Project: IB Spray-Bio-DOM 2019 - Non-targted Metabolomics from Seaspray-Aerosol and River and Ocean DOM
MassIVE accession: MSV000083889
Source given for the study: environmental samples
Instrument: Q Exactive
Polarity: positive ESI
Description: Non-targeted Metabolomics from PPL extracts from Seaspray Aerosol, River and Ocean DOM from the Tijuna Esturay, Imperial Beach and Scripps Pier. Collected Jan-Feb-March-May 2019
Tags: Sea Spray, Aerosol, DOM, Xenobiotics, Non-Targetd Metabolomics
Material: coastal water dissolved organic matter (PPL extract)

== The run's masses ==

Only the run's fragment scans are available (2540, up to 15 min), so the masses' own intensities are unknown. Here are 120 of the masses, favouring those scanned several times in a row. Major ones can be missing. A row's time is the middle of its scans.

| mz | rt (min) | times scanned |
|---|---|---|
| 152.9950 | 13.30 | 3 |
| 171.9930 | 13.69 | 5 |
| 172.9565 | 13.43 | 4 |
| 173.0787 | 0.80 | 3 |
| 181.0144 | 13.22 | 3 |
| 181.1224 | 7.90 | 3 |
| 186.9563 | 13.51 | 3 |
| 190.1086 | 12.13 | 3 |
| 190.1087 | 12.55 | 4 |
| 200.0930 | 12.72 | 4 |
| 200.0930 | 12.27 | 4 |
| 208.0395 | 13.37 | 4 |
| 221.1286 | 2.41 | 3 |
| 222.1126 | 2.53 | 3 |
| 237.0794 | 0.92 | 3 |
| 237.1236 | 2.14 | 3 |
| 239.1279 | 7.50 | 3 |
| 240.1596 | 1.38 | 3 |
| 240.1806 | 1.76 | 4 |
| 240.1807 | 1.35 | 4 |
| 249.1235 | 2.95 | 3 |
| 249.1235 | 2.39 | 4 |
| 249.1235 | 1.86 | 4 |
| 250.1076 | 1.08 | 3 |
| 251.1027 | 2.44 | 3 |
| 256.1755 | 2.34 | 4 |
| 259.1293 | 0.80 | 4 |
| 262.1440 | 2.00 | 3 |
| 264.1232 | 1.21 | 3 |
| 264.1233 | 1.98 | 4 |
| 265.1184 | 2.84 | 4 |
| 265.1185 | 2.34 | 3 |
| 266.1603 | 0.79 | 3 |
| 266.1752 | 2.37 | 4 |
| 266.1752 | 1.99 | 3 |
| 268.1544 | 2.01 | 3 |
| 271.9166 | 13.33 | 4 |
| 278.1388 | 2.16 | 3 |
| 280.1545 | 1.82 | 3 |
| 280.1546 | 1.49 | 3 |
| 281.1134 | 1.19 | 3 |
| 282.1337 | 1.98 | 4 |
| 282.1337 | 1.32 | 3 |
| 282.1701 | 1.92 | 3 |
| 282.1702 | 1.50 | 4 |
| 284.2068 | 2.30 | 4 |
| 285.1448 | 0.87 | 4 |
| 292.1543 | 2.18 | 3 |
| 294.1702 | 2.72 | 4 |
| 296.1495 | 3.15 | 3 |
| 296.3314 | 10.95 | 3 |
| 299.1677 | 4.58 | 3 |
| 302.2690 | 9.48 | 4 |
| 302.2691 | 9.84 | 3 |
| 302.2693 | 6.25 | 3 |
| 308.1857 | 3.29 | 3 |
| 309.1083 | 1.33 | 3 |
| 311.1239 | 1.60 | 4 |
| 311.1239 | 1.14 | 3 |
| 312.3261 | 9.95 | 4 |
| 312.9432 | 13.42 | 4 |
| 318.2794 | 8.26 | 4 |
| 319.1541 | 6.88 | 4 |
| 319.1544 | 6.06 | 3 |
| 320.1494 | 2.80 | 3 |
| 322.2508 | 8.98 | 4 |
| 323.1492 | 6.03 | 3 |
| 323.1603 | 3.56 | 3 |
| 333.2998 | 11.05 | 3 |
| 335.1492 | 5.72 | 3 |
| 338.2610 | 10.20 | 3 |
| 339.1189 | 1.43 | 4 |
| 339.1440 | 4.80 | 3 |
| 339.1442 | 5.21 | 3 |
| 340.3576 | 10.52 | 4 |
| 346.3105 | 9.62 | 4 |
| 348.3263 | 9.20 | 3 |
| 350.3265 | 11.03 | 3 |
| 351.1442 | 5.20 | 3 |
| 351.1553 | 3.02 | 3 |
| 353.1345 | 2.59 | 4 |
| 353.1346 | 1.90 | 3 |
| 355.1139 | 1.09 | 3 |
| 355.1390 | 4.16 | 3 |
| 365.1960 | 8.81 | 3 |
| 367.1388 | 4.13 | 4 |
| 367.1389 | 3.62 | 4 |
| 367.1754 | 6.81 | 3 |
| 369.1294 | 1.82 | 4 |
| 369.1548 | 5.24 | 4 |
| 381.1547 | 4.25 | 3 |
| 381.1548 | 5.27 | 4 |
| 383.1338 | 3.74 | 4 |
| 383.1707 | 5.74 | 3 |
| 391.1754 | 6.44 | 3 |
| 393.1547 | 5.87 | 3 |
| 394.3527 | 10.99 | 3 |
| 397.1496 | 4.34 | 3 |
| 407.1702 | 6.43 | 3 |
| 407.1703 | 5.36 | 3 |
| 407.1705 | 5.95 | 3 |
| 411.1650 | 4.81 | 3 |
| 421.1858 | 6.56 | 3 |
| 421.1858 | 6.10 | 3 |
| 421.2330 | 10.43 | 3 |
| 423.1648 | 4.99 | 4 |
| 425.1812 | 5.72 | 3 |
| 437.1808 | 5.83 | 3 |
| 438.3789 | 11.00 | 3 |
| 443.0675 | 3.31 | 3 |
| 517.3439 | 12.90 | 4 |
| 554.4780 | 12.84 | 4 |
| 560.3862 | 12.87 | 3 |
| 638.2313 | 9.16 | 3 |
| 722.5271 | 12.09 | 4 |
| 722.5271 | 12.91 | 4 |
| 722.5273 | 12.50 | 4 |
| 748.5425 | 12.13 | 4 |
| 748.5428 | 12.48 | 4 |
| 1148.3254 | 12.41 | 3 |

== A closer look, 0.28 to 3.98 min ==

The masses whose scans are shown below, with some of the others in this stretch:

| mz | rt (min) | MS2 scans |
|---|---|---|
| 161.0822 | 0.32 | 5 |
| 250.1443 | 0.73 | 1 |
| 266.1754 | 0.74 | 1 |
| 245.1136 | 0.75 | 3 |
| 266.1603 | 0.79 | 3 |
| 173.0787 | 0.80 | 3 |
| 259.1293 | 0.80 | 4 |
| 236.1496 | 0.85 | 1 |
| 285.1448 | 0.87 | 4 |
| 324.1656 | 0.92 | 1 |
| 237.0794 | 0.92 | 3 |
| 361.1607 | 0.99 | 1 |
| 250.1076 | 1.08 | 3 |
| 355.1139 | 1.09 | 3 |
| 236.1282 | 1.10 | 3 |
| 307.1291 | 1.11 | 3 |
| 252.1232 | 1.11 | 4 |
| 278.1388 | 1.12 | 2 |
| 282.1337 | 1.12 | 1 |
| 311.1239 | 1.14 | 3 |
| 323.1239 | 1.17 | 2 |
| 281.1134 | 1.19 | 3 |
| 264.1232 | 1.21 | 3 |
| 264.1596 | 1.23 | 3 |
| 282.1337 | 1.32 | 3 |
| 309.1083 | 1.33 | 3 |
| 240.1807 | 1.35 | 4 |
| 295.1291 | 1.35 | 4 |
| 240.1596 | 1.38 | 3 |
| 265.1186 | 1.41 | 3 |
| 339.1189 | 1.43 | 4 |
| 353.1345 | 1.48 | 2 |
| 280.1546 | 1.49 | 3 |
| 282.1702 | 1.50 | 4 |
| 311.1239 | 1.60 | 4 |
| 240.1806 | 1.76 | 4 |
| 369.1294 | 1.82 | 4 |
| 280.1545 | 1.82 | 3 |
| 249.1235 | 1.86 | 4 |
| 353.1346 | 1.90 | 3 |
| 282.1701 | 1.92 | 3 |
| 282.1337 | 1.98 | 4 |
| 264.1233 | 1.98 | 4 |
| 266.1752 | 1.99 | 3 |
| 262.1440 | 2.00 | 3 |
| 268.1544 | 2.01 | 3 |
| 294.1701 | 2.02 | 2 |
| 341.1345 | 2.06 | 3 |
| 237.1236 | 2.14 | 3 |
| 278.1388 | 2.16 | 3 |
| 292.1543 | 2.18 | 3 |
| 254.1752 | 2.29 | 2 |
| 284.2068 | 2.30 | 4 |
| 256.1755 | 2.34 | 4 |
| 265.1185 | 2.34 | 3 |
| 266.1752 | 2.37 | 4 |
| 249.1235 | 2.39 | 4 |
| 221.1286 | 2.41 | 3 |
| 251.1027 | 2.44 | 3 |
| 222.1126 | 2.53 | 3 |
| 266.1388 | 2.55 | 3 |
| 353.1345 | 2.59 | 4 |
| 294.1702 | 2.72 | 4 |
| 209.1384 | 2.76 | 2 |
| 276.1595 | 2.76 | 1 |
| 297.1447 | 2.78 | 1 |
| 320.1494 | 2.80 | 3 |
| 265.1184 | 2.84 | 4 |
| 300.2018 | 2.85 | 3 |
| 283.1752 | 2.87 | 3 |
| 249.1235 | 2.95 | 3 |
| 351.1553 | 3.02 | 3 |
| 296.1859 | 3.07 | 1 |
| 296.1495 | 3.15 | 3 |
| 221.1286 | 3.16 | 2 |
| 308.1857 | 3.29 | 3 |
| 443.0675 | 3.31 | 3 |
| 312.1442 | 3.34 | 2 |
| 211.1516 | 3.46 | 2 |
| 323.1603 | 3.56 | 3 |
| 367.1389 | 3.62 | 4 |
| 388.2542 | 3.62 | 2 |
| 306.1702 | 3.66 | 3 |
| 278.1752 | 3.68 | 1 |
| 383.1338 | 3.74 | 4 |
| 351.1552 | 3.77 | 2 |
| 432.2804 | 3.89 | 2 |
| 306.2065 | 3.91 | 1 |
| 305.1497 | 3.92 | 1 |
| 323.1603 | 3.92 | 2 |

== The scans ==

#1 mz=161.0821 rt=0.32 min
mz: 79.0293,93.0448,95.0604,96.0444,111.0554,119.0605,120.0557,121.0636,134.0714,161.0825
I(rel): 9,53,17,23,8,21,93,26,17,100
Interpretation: Ion formula C8H9N4+; adduct and structure open.

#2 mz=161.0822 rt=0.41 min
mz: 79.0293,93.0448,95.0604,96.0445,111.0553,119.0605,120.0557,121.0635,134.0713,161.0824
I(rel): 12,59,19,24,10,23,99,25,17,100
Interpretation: Ion formula C8H9N4+; adduct and structure open.

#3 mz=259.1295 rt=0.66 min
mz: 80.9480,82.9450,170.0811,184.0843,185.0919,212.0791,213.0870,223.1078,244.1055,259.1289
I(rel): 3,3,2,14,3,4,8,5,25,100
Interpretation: C11H19N2O5+; most likely C11H18N2O5 as [M+H]+. No structure assigned.
Structure candidates for C11H18N2O5 [M+H]+, most likely first: aplysiapalythine C, CN=C1CC(O)(CO)CC(NCC(=O)O)=C1OC, p=0.29; COC1=C(NC=C(O)CO)CC(O)(CO)CC1=N (in silico), p=0.06; something else, p=0.65

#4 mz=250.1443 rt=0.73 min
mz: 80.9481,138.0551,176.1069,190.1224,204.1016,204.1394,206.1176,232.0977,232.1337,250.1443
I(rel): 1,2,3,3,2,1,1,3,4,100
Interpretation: Ion formula C14H20NO3+; adduct and structure open.

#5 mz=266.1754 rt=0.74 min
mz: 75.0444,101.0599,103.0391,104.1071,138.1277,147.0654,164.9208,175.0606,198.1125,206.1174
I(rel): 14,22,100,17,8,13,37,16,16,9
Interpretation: Ion formula C15H24NO3+; adduct and structure open.

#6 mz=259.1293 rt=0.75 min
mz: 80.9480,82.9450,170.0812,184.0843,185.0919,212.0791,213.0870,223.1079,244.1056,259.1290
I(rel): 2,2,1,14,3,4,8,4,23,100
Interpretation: C11H19N2O5+; most likely C11H18N2O5 as [M+H]+. No structure assigned.
Structure candidates for C11H18N2O5 [M+H]+, most likely first: aplysiapalythine C, CN=C1CC(O)(CO)CC(NCC(=O)O)=C1OC, p=0.29; COC1=C(NC=C(O)CO)CC(O)(CO)CC1=N (in silico), p=0.06; something else, p=0.65

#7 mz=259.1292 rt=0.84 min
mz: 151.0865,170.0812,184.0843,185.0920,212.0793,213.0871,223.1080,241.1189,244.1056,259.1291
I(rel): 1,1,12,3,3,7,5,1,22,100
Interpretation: C11H19N2O5+; most likely C11H18N2O5 as [M+H]+. No structure assigned.
Structure candidates for C11H18N2O5 [M+H]+, most likely first: aplysiapalythine C, CN=C1CC(O)(CO)CC(NCC(=O)O)=C1OC, p=0.29; COC1=C(NC=C(O)CO)CC(O)(CO)CC1=N (in silico), p=0.06; something else, p=0.65

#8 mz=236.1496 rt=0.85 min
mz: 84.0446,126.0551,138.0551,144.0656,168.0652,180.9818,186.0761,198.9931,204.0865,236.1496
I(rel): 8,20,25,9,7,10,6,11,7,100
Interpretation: Ion formula C10H22NO5+; adduct and structure open. This ion alone may not settle the call.

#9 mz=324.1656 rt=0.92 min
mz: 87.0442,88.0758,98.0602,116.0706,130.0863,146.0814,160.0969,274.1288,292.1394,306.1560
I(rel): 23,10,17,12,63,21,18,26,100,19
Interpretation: Ion formula C13H26NO8+; adduct and structure open. Likely class: Organooxygen compounds.

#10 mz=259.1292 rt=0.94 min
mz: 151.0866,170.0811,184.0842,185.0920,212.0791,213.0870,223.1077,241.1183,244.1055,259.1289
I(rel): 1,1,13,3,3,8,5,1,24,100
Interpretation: Ion formula C11H19N2O5+; adduct and structure open.

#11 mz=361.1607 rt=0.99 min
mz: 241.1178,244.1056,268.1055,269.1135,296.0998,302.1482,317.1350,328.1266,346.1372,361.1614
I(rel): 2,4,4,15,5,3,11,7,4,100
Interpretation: C15H25N2O8+; most likely C15H24N2O8 as [M+H]+. No structure assigned. Likely class: Carboxylic acids and derivatives.
Structure candidates for C15H24N2O8 [M+H]+, most likely first: COC1=C(NC(C(=O)O)C(C)O)CC(O)(CO)CC1=NC=C(O)CO (in silico), p=0.06; COC1=C(NCC(C)=O)CC(O)(CO)C(O)C1=NC(C(=O)O)C(C)O, p=0.04; something else, p=0.90

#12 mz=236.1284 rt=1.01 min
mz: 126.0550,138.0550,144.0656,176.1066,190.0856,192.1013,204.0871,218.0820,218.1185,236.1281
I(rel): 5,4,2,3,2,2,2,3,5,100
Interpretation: Ion formula C13H18NO3+; adduct and structure open.

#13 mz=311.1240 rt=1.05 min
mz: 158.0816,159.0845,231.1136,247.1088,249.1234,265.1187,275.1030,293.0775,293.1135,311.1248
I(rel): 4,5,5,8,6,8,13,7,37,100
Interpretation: Ion formula C14H19N2O6+; adduct and structure open.

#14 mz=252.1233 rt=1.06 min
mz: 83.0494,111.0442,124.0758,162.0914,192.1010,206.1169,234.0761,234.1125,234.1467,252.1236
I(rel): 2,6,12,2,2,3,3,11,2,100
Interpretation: Ion formula C13H18NO4+; adduct and structure open.

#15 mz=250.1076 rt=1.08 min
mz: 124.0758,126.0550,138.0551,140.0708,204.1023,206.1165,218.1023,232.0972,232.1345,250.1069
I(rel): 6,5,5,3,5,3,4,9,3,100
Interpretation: Ion formula C13H16NO4+; adduct and structure open.

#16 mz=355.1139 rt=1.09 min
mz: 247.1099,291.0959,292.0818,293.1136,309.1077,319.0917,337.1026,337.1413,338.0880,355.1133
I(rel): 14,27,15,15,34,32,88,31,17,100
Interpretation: C15H19N2O8+; most likely C15H18N2O8 as [M+H]+. No structure assigned.

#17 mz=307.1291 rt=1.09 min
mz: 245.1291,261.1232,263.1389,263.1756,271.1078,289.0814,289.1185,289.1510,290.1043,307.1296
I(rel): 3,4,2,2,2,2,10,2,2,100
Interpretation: Tentative composition C15H19N2O5+.

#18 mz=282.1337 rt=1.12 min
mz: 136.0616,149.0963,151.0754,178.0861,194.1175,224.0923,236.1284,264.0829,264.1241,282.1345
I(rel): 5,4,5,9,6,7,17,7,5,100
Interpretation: C14H20NO5+; most likely C14H19NO5 as [M+H]+. No structure assigned. Likely class: Carboxylic acids and derivatives.

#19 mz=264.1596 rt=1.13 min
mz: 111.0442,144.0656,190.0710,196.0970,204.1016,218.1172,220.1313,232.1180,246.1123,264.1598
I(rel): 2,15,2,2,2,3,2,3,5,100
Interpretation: Ion formula C15H22NO3+; adduct and structure open.

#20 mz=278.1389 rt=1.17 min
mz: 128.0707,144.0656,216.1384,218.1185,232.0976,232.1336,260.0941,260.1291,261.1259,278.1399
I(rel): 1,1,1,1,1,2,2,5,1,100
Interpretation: Ion formula C15H20NO4+; adduct and structure open.

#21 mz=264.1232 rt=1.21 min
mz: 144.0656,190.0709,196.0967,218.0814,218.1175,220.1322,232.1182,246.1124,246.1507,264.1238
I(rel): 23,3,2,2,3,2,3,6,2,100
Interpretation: Ion formula C14H18NO4+; adduct and structure open.

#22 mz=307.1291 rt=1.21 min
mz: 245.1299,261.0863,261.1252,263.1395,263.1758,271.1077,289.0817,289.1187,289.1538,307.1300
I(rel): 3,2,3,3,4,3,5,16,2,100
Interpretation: Ion formula C15H19N2O5+; adduct and structure open.

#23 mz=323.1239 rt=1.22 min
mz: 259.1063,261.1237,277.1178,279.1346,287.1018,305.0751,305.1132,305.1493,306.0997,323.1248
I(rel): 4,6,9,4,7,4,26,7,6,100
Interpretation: Ion formula C15H19N2O6+; adduct and structure open.

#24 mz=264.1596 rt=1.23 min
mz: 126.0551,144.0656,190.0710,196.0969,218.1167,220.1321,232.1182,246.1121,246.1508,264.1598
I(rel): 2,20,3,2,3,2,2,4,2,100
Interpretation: Ion formula C15H22NO3+; adduct and structure open.

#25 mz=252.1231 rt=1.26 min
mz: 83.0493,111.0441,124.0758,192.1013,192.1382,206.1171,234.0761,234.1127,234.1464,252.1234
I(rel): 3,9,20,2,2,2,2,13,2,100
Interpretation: Ion formula C13H18NO4+; adduct and structure open.

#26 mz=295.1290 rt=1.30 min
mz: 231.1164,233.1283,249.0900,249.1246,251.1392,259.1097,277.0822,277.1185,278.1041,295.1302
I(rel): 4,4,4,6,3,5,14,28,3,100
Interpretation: Ion formula C14H19N2O5+; adduct and structure open.

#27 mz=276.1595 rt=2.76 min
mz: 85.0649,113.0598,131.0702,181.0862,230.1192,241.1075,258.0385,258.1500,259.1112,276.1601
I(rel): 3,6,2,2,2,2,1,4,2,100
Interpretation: Ion formula C16H22NO3+; adduct and structure open.

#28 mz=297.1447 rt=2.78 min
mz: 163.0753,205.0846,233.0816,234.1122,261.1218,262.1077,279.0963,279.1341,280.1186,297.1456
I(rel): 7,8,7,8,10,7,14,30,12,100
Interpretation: Ion formula C14H21N2O5+; adduct and structure open.

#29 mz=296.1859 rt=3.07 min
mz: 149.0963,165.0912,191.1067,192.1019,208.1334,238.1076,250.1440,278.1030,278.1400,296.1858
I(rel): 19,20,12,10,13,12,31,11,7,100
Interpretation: Tentative composition C16H26NO4+.

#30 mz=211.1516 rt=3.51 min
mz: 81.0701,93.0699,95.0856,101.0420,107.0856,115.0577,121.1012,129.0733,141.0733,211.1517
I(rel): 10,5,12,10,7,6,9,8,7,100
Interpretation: Ion formula C13H23S+; adduct and structure open.

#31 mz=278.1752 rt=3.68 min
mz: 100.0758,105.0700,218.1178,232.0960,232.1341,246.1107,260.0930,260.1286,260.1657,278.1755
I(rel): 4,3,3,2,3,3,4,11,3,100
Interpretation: Tentative composition C16H24NO3+.

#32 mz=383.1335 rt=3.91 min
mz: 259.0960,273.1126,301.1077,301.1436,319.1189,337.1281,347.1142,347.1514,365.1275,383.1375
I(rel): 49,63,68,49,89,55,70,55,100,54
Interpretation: C18H23O9+; most likely C18H22O9 as [M+H]+. No structure assigned.

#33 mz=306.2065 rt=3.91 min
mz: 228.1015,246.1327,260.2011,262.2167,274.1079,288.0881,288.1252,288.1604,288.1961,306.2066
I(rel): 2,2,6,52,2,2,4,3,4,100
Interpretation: C18H28NO3+; most likely C18H27NO3 as [M+H]+. No structure assigned.

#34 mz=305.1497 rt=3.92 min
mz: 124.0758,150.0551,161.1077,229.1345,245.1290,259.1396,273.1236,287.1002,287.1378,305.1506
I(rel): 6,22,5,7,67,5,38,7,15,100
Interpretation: Tentative composition C16H21N2O4+.

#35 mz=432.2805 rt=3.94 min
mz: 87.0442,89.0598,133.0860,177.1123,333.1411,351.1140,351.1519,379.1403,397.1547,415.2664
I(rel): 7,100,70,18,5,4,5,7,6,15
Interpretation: [M+NH4]+ of C18H38O10; best candidate, uncertain: Nonaethylene glycol, OCCOCCOCCOCCOCCOCCOCCOCCOCCO. Likely class: Organooxygen compounds.
Structure candidates for C18H38O10 [M+NH4]+, most likely first: Nonaethylene glycol, OCCOCCOCCOCCOCCOCCOCCOCCOCCO, p=0.67; something else, p=0.33

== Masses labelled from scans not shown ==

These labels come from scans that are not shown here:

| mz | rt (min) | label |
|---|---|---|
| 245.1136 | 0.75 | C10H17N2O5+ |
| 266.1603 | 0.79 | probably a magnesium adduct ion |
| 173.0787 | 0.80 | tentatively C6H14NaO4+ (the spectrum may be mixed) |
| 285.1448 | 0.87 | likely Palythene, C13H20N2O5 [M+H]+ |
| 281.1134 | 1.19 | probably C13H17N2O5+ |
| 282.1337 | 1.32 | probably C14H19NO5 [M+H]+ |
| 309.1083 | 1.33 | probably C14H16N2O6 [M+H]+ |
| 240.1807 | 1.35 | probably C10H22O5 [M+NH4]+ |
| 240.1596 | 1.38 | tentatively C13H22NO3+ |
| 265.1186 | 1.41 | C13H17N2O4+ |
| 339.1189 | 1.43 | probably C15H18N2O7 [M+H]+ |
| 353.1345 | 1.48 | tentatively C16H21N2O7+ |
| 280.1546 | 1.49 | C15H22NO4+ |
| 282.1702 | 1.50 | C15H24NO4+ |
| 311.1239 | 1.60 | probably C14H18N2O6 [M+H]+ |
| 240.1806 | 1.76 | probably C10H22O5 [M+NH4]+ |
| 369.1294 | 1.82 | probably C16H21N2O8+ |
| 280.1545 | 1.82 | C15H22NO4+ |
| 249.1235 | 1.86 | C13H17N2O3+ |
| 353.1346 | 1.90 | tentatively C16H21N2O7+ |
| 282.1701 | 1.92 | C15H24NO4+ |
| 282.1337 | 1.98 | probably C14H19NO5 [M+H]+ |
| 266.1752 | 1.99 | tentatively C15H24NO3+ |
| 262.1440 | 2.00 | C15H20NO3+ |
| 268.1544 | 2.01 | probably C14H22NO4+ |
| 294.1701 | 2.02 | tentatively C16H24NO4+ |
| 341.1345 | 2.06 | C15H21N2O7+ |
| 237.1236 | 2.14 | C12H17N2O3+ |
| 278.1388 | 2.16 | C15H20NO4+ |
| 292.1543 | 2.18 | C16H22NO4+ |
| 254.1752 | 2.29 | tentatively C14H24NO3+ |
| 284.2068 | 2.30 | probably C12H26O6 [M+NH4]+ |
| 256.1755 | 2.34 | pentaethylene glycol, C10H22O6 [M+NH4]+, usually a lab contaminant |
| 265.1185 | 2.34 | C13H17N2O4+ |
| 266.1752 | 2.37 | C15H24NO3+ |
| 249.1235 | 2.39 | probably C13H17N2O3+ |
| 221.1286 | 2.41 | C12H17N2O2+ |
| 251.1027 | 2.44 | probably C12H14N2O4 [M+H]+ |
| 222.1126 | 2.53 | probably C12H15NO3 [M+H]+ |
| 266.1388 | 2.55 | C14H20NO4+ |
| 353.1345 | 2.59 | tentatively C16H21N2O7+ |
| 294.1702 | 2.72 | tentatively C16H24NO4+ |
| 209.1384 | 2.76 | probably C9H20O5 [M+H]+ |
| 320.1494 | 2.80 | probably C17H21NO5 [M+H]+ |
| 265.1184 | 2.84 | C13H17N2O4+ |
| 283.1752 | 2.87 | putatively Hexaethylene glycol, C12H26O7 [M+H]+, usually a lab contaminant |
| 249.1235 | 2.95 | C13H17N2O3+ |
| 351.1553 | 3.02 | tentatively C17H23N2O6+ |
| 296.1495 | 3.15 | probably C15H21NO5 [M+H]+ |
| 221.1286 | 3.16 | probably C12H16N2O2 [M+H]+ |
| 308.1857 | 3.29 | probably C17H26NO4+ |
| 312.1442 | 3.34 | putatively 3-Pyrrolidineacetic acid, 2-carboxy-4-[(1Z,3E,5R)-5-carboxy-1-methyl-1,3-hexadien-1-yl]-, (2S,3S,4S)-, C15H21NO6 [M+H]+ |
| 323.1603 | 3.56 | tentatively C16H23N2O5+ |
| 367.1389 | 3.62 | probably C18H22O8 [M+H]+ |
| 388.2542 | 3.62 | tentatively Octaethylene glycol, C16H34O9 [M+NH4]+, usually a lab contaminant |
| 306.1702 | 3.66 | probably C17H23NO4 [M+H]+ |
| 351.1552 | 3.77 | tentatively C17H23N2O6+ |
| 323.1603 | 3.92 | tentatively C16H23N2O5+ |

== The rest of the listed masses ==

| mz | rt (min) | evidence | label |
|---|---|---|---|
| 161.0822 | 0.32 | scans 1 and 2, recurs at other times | C8H9N4+ (perhaps background, or a peak's tail) |
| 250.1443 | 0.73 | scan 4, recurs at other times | C14H20NO3+ (perhaps background, or a peak's tail) |
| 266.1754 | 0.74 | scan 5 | C15H24NO3+ |
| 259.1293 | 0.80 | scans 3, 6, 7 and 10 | probably C11H18N2O5 [M+H]+ |
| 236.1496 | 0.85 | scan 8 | probably C10H22NO5+ |
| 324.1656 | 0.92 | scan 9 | C13H26NO8+ |
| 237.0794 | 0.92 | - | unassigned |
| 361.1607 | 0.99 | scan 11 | probably C15H24N2O8 [M+H]+ |
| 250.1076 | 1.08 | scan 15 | C13H16NO4+ |
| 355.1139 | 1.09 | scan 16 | probably C15H18N2O8 [M+H]+ |
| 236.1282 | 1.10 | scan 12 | C13H18NO3+ |
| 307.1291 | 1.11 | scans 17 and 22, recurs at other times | tentatively C15H19N2O5+ (perhaps background, or a peak's tail) |
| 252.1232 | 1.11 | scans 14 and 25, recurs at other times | C13H18NO4+ (perhaps background, or a peak's tail) |
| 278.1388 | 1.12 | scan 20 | C15H20NO4+ |
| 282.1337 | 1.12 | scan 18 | probably C14H19NO5 [M+H]+ |
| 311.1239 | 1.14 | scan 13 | C14H19N2O6+ |
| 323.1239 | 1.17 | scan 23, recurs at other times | C15H19N2O6+ (perhaps background, or a peak's tail) |
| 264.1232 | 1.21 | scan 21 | C14H18NO4+ |
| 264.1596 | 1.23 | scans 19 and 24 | C15H22NO3+ |
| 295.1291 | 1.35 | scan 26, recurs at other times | C14H19N2O5+ (perhaps background, or a peak's tail) |
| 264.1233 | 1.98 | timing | probably [M+H-H2O]+ of the molecule that gives 282.1337 (C14H19NO5) |
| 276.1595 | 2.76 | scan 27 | C16H22NO3+ |
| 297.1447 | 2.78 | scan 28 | C14H21N2O5+ |
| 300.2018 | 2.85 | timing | probably [M+NH4]+ of the molecule that gives 283.1752 (putatively Hexaethylene glycol), usually a lab contaminant |
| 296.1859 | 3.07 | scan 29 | tentatively C16H26NO4+ |
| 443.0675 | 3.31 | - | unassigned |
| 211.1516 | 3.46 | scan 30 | C13H23S+ |
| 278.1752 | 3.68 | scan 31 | tentatively C16H24NO3+ |
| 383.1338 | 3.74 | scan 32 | probably C18H22O9 [M+H]+ |
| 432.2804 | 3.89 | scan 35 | tentatively Nonaethylene glycol, C18H38O10 [M+NH4]+, usually a lab contaminant |
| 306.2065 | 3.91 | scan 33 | probably C18H27NO3 [M+H]+ |
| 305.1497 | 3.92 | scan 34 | tentatively C16H21N2O4+ |

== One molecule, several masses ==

- At 1.98 min, 2 masses probably come from one molecule, C14H19NO5: 282.1337 [M+H]+ and 264.1233 [M+H-H2O]+.
- At 2.87 min, 2 masses probably come from one molecule, putatively Hexaethylene glycol (C12H26O7), usually a lab contaminant: 283.1752 [M+H]+ and 300.2018 [M+NH4]+.